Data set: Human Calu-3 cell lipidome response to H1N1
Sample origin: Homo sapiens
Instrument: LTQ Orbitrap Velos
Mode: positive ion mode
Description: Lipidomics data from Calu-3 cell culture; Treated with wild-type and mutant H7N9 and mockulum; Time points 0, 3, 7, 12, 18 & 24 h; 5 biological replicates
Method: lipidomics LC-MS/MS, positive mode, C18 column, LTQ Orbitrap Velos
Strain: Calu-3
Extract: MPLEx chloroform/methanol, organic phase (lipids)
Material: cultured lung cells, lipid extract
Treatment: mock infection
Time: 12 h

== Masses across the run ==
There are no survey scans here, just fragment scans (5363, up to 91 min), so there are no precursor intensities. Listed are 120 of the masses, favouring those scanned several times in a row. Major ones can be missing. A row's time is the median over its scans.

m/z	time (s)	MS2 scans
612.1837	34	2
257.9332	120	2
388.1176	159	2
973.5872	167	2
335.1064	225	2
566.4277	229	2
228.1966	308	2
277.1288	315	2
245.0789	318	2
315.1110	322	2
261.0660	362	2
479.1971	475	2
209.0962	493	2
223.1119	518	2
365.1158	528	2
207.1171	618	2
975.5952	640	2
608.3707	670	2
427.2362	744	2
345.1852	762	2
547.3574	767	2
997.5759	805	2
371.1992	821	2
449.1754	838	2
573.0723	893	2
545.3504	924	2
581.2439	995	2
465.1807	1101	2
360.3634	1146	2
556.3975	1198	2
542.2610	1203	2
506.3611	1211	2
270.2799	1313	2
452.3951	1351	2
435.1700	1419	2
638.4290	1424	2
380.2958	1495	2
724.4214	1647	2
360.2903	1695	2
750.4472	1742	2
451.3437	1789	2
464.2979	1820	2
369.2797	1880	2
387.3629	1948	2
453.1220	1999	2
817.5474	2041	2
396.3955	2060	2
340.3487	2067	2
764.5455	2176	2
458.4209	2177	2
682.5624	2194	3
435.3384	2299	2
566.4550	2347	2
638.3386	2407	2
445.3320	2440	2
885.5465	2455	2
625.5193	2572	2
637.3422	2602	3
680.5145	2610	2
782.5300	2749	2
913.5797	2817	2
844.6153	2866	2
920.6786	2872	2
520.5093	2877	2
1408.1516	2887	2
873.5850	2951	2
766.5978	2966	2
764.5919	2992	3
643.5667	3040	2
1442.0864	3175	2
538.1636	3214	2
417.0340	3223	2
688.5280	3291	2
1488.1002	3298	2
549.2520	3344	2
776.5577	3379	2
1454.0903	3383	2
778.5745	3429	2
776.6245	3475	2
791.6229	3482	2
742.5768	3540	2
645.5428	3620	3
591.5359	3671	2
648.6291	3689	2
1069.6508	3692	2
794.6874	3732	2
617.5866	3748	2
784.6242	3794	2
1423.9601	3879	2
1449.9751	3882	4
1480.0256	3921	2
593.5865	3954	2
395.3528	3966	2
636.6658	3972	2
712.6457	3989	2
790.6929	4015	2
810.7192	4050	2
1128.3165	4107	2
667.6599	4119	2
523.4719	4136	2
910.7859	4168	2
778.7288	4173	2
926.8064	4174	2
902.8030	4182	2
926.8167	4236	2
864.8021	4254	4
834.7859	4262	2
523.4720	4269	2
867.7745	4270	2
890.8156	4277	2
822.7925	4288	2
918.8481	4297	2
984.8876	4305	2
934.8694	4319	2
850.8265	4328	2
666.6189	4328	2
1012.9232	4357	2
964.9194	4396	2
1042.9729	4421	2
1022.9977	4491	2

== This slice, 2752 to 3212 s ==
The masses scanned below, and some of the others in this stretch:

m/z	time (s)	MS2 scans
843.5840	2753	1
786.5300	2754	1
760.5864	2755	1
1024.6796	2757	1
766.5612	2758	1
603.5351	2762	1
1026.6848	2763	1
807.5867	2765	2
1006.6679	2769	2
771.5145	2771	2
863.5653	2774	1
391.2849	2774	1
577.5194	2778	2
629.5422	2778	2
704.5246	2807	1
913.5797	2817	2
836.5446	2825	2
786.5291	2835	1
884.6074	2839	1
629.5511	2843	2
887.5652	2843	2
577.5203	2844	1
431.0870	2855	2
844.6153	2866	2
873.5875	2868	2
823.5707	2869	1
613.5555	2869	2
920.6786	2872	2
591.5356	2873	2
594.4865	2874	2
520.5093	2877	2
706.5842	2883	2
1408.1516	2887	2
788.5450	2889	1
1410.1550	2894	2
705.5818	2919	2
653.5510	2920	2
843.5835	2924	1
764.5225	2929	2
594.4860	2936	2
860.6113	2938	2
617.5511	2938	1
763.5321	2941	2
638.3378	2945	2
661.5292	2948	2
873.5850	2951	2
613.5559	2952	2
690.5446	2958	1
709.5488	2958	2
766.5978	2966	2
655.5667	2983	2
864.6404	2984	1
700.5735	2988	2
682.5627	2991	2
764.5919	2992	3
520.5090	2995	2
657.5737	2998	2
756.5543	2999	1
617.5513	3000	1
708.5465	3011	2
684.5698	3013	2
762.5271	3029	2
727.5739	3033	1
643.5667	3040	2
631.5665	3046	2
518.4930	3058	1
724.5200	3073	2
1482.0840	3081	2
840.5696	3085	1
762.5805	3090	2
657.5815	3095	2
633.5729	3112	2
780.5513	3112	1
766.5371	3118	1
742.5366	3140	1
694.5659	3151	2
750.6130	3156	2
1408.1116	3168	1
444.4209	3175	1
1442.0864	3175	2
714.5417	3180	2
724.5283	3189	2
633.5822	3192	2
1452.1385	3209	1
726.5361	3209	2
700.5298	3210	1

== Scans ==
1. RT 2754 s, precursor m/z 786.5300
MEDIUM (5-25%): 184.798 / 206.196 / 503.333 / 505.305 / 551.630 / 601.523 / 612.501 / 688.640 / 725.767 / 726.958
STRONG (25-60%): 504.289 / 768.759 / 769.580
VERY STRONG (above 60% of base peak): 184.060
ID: Probably PS 36:3, C42H76NO10P, as [M+H]+.

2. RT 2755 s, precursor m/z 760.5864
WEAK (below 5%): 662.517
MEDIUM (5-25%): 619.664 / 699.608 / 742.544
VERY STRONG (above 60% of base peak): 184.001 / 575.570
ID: Composition C42H83NO8P+; not identified further.
Peak assignments: 184.001 = C3H7NO6P+

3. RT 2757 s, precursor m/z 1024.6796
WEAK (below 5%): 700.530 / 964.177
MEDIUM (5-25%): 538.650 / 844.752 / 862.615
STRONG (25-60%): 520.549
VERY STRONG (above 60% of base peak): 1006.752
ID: Tentative composition C52H98NO18+. This scan alone may not settle the call. Some main peaks are unassigned, so the spectrum may be mixed.

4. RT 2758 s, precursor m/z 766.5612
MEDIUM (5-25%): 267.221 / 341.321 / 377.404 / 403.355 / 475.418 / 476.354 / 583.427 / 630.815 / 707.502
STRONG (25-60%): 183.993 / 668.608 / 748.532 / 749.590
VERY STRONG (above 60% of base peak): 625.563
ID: Tentative composition C40H81NO10P+.

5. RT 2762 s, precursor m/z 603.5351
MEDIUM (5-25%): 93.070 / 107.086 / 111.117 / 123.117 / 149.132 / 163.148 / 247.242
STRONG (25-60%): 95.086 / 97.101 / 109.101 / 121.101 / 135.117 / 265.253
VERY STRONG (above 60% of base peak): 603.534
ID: C39H71O4+; most likely C39H72O5 as [M+H-H2O]+. No structure assigned.
Peak assignments: 603.534 = precursor; 265.253 = C18H33O+; 247.242 = C18H31+; 163.148 = C12H19+; 149.132 = C11H17+; 135.117 = C10H15+; 123.117 = C9H15+; 121.101 = C9H13+; 111.117 = C8H15+; 109.101 = C8H13+; 107.086 = C8H11+; 97.101 = C7H13+; 95.086 = C7H11+; 93.070 = C7H9+

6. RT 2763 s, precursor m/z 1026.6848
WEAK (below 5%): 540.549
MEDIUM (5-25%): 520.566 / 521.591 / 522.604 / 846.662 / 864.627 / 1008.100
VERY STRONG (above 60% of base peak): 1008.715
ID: Tentative composition C52H98NO18+. What was isolated is the M+2 isotope of that ion.

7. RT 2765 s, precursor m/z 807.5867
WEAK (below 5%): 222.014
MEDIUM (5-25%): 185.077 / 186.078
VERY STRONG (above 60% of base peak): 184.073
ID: Probably PC 34:2;O2, C42H80NO10P, as [M+NH4]+.
Peak assignments: 184.073 = C5H15NO4P+

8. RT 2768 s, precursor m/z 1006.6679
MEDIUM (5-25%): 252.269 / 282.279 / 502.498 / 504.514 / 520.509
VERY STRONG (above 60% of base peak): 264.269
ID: C52H96NO17+; most likely C52H97NO18 as [M+H-H2O]+. No structure assigned. Likely class: Sphingolipids.
Possible structures for C52H97NO18 [M+H-H2O]+ (probability): CCCCCCCCCCCCCC=CC(O)C(COC1OC(CO)C(OC2OC(CO)C(OC3OC(CO)C(O)C(O)C3O)C(O)C2O)C(O)C1O)NC(=O)CCCCCCCCCCCCCCC, p=0.24; iGb3Cer d18:1/16:0, CCCCCCCCCCCCCC=CC(O)C(COC1OC(CO)C(OC2OC(CO)C(O)C(OC3OC(CO)C(O)C(O)C3O)C2O)C(O)C1O)NC(=O)CCCCCCCCCCCCCCC, p=0.06; CCCCCCCCCCCCCC=CC(O)C(COC1OC(COC2OC(COC3OC(CO)C(O)C(O)C3O)C(O)C(O)C2O)C(O)C(O)C1O)NC(=O)CCCCCCCCCCCCCCC, p=0.04; something else, p=0.66
Peak assignments: 504.514 = C34H66NO+; 502.498 = C34H64NO+; 282.279 = C18H36NO+; 264.269 = C18H34N+; 252.269 = C17H34N+

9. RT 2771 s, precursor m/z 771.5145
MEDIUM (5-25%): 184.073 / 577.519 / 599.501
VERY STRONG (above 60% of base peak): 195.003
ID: Tentative composition C40H77NaO10P+.
Peak assignments: 195.003 = C3H9NaO6P+

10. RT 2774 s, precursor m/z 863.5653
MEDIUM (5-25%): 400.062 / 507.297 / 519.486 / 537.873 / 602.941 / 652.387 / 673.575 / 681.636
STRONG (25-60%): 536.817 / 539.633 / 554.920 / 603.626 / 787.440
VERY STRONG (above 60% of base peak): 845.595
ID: Tentative composition C50H80NaO10+. Some main peaks are unassigned, so the spectrum may be mixed.

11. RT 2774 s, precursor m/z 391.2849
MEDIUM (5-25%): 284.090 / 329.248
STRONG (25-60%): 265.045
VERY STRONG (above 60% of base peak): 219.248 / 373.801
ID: Tentative composition C24H39O4+.

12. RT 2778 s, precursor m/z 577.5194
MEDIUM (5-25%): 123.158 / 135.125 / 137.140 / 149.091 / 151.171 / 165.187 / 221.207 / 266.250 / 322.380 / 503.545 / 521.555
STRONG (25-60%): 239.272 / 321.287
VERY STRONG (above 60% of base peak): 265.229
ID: Tentative composition C37H69O4+. This scan alone may not settle the call.

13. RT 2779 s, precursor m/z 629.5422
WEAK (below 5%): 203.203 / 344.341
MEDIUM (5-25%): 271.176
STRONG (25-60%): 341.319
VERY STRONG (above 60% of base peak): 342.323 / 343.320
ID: Tentative composition C41H71O4+. What was isolated is the M+2 isotope of that ion.

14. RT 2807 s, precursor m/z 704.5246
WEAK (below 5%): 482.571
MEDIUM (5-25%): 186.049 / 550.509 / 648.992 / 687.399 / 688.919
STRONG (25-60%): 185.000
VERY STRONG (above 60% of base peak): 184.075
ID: Fragments are those of a phosphatidylcholine. Mass fits PC 30:1, C38H74NO8P, as [M+H]+. Only the total of carbons and double bonds is known.
Peak assignments: 185.000 = C7H6O4P+

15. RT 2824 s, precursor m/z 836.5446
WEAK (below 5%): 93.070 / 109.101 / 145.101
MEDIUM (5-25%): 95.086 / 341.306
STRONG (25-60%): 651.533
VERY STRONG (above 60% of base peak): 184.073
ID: C46H79NO10P+; most likely C46H78NO10P as [M+H]+. No structure assigned.
Peak assignments: 341.306 = C21H41O3+; 184.073 = C5H15NO4P+; 145.101 = C11H13+; 109.101 = C8H13+; 95.086 = C7H11+; 93.070 = C7H9+

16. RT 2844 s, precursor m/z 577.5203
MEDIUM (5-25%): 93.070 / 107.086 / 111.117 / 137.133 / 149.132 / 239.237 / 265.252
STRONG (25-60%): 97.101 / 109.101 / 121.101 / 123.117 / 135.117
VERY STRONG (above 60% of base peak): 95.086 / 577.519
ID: Composition C37H69O4+; not identified further. Likely class: Glycerolipids.
Peak assignments: 577.519 = precursor; 265.252 = C18H33O+; 239.237 = C16H31O+; 149.132 = C11H17+; 137.133 = C10H17+; 135.117 = C10H15+; 123.117 = C9H15+; 121.101 = C9H13+; 111.117 = C8H15+; 109.101 = C8H13+; 107.086 = C8H11+; 97.101 = C7H13+; 95.086 = C7H11+; 93.070 = C7H9+

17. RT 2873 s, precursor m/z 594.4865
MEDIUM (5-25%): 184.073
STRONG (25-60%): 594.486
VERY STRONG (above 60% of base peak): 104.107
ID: Composition C32H69NO6P+; not identified further.
Peak assignments: 594.486 = precursor; 184.073 = C5H15NO4P+; 104.107 = C5H14NO+

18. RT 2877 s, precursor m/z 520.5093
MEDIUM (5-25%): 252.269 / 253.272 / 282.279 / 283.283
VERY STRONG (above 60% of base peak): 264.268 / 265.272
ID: Fragments are those of a ceramide. Mass fits Cer 18:1;O2/16:0, C34H67NO3, as [M+H-H2O]+.
Peak assignments: 282.279 = C18H36NO+; 264.268 = C18H34N+; 252.269 = C17H34N+

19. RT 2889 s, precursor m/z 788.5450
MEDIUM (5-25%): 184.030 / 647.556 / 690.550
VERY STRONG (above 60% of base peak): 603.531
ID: phosphatidylserine; PS 36:2; C42H78NO10P; [M+H]+.

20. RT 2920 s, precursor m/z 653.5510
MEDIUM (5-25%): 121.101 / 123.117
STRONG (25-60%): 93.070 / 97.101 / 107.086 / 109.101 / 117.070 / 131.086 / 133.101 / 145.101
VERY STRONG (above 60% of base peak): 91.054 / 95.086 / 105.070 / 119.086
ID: Composition C43H73O4+; not identified further.
Peak assignments: 145.101 = C11H13+; 133.101 = C10H13+; 131.086 = C10H11+; 123.117 = C9H15+; 121.101 = C9H13+; 119.086 = C9H11+; 117.070 = C9H9+; 109.101 = C8H13+; 107.086 = C8H11+; 105.070 = C8H9+; 97.101 = C7H13+; 95.086 = C7H11+; 93.070 = C7H9+; 91.054 = C7H7+

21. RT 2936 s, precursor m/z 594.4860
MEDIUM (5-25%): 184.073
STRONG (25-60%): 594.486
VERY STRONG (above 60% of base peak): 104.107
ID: Composition C32H69NO6P+; not identified further. Likely class: Glycerophospholipids.
Peak assignments: 594.486 = precursor; 184.073 = C5H15NO4P+; 104.107 = C5H14NO+

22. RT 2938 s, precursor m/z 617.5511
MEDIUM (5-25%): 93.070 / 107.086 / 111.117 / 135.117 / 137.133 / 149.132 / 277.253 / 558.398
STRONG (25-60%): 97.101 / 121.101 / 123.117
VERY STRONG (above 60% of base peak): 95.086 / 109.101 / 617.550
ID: Composition C40H73O4+; not identified further.
Peak assignments: 617.550 = precursor; 277.253 = C19H33O+; 149.132 = C11H17+; 137.133 = C10H17+; 135.117 = C10H15+; 123.117 = C9H15+; 121.101 = C9H13+; 111.117 = C8H15+; 109.101 = C8H13+; 107.086 = C8H11+; 97.101 = C7H13+; 95.086 = C7H11+; 93.070 = C7H9+

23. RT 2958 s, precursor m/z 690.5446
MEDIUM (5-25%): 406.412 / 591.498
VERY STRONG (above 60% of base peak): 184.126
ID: Composition C38H77NO7P+; not identified further.

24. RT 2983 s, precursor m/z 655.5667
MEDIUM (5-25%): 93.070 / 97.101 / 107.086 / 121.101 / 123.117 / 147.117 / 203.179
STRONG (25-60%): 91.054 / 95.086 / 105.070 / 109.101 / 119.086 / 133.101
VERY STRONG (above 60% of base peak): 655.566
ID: C43H75O4+; most likely C43H76O5 as [M+H-H2O]+. No structure assigned.
Peak assignments: 655.566 = precursor; 203.179 = C15H23+; 147.117 = C11H15+; 133.101 = C10H13+; 123.117 = C9H15+; 121.101 = C9H13+; 119.086 = C9H11+; 109.101 = C8H13+; 107.086 = C8H11+; 105.070 = C8H9+; 97.101 = C7H13+; 95.086 = C7H11+; 93.070 = C7H9+; 91.054 = C7H7+

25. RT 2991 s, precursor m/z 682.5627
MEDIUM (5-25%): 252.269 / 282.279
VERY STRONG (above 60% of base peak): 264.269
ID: C40H76NO7+; most likely C40H77NO8 as [M+H-H2O]+. No structure assigned.
Peak assignments: 282.279 = C18H36NO+; 264.269 = C18H34N+; 252.269 = C17H34N+

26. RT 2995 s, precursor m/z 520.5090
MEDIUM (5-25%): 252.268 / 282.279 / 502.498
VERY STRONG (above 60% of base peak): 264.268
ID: ceramide; Cer 18:1;O2/16:0; C34H67NO3; [M+H-H2O]+. Double-bond positions are not determined.
Peak assignments: 502.498 = C34H64NO+; 282.279 = C18H36NO+; 264.268 = C18H34N+; 252.268 = C17H34N+

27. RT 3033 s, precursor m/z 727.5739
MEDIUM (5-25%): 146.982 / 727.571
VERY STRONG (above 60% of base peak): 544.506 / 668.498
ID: C39H81N2NaO6P+; most likely C39H81N2O6P as [M+Na]+. No structure assigned.
Peak assignments: 727.571 = precursor; 668.498 = C36H72NNaO6P+; 544.506 = C34H67NNaO2+; 146.982 = C2H5NaO4P+

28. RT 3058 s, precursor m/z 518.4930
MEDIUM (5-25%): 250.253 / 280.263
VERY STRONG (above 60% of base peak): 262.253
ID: Composition C34H64NO2+; not identified further.
Peak assignments: 280.263 = C18H34NO+; 262.253 = C18H32N+; 250.253 = C17H32N+

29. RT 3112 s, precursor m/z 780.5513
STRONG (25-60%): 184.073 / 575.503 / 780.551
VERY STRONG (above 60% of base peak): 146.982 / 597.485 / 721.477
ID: C42H80NNaO8P+; most likely C42H80NO8P as [M+Na]+. No structure assigned.
Peak assignments: 780.551 = precursor; 721.477 = C39H71NaO8P+; 146.982 = C2H5NaO4P+

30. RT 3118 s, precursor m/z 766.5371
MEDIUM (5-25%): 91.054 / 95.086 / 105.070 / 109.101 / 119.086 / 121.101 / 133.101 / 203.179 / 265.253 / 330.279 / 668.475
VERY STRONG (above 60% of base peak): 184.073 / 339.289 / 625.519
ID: Composition C43H77NO8P+; not identified further.
Peak assignments: 668.475 = C38H69O7P+•; 625.519 = C41H69O4+; 339.289 = C21H39O3+; 330.279 = C22H36NO+; 265.253 = C18H33O+; 203.179 = C15H23+; 184.073 = C5H15NO4P+; 133.101 = C10H13+; 121.101 = C9H13+; 119.086 = C9H11+; 109.101 = C8H13+; 105.070 = C8H9+; 95.086 = C7H11+; 91.054 = C7H7+

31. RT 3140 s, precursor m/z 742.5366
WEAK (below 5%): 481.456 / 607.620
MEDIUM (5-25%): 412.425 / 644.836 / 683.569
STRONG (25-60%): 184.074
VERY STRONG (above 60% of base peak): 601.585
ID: Level 4: C41H77NO8P+.
Peak assignments: 184.074 = C5H15NO4P+

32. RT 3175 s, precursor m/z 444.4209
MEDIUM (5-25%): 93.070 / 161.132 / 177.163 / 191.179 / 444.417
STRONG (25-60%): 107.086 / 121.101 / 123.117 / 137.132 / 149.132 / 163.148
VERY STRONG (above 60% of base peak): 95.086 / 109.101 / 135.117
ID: C30H54NO+; most likely C30H50O as [M+NH4]+. No structure assigned.
Peak assignments: 444.417 = precursor; 191.179 = C14H23+; 163.148 = C12H19+; 161.132 = C12H17+; 149.132 = C11H17+; 137.132 = C10H17+; 135.117 = C10H15+; 123.117 = C9H15+; 121.101 = C9H13+; 109.101 = C8H13+; 107.086 = C8H11+; 95.086 = C7H11+; 93.070 = C7H9+

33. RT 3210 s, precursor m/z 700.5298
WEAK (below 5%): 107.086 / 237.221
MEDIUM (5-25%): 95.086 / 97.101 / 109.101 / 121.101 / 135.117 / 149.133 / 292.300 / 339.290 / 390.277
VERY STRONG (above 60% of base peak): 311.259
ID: Lipid PE O-34:3 (C39H74NO7P, [M+H]+); chains and positions are not fixed.
Peak assignments: 390.277 = C20H41NO4P+; 339.290 = C21H39O3+; 311.259 = C19H35O3+; 292.300 = C20H38N+; 237.221 = C16H29O+; 149.133 = C11H17+; 135.117 = C10H15+; 121.101 = C9H13+; 109.101 = C8H13+; 107.086 = C8H11+; 97.101 = C7H13+; 95.086 = C7H11+

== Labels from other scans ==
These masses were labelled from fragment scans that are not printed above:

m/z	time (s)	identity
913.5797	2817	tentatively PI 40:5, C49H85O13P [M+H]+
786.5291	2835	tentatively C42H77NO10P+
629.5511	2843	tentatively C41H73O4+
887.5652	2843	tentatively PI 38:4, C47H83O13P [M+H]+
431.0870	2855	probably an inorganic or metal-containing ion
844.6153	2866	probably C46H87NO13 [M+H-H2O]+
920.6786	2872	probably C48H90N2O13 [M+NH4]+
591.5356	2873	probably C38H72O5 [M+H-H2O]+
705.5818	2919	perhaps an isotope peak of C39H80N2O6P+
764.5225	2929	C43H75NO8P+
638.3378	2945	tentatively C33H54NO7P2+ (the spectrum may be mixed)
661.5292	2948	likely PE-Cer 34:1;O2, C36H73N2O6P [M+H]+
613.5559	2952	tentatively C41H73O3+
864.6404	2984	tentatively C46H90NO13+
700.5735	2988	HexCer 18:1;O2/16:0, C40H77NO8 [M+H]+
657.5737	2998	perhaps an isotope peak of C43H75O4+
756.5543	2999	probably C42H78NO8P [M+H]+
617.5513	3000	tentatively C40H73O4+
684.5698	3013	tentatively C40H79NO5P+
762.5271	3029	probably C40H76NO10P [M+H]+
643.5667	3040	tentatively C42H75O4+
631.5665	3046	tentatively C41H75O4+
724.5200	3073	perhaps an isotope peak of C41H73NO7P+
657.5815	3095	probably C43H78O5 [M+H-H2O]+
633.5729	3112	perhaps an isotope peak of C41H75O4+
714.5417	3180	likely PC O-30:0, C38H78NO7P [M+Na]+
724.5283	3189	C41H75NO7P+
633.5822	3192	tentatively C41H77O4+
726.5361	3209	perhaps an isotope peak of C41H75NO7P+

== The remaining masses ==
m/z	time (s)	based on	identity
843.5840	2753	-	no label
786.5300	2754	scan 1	likely PS 36:3, C42H76NO10P [M+H]+
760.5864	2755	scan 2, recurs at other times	C42H83NO8P+ (perhaps background, or a peak's tail)
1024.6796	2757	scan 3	tentatively C52H98NO18+ (the spectrum may be mixed)
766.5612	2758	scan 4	tentatively C40H81NO10P+
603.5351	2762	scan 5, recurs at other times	probably C39H72O5 [M+H-H2O]+ (perhaps background, or a peak's tail)
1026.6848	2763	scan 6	perhaps an isotope peak of C52H98NO18+
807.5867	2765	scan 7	likely PC 34:2;O2, C42H80NO10P [M+NH4]+
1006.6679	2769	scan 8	probably C52H97NO18 [M+H-H2O]+
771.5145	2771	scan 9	tentatively C40H77NaO10P+
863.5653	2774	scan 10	tentatively C50H80NaO10+ (the spectrum may be mixed)
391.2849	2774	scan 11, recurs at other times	tentatively C24H39O4+ (perhaps background, or a peak's tail)
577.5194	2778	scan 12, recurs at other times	tentatively C37H69O4+ (perhaps background, or a peak's tail)
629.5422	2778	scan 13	perhaps an isotope peak of C41H71O4+
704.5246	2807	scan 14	PC 30:1, C38H74NO8P [M+H]+
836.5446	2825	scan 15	probably C46H78NO10P [M+H]+
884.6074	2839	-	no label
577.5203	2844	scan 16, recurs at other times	C37H69O4+ (perhaps background, or a peak's tail)
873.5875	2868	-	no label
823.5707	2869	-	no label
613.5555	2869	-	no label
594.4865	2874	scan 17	C32H69NO6P+
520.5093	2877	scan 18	Cer 18:1;O2/16:0, C34H67NO3 [M+H-H2O]+
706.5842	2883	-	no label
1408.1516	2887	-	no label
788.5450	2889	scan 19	PS 36:2, C42H78NO10P [M+H]+
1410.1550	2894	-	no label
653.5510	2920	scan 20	C43H73O4+
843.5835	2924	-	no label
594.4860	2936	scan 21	C32H69NO6P+
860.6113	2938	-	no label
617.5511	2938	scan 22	C40H73O4+
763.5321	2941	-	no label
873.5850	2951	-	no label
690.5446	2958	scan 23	C38H77NO7P+
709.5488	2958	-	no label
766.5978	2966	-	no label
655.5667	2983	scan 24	probably C43H76O5 [M+H-H2O]+
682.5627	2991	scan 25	probably C40H77NO8 [M+H-H2O]+
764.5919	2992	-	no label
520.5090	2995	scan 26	Cer 18:1;O2/16:0, C34H67NO3 [M+H-H2O]+
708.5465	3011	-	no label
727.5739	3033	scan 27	probably C39H81N2O6P [M+Na]+
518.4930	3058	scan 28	C34H64NO2+
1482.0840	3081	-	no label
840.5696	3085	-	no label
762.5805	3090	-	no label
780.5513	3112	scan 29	probably C42H80NO8P [M+Na]+
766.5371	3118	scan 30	C43H77NO8P+
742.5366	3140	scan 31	C41H77NO8P+
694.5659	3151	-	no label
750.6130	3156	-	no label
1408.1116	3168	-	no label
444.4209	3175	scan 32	probably C30H50O [M+NH4]+
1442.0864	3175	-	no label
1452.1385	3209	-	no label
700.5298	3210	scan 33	PE O-34:3, C39H74NO7P [M+H]+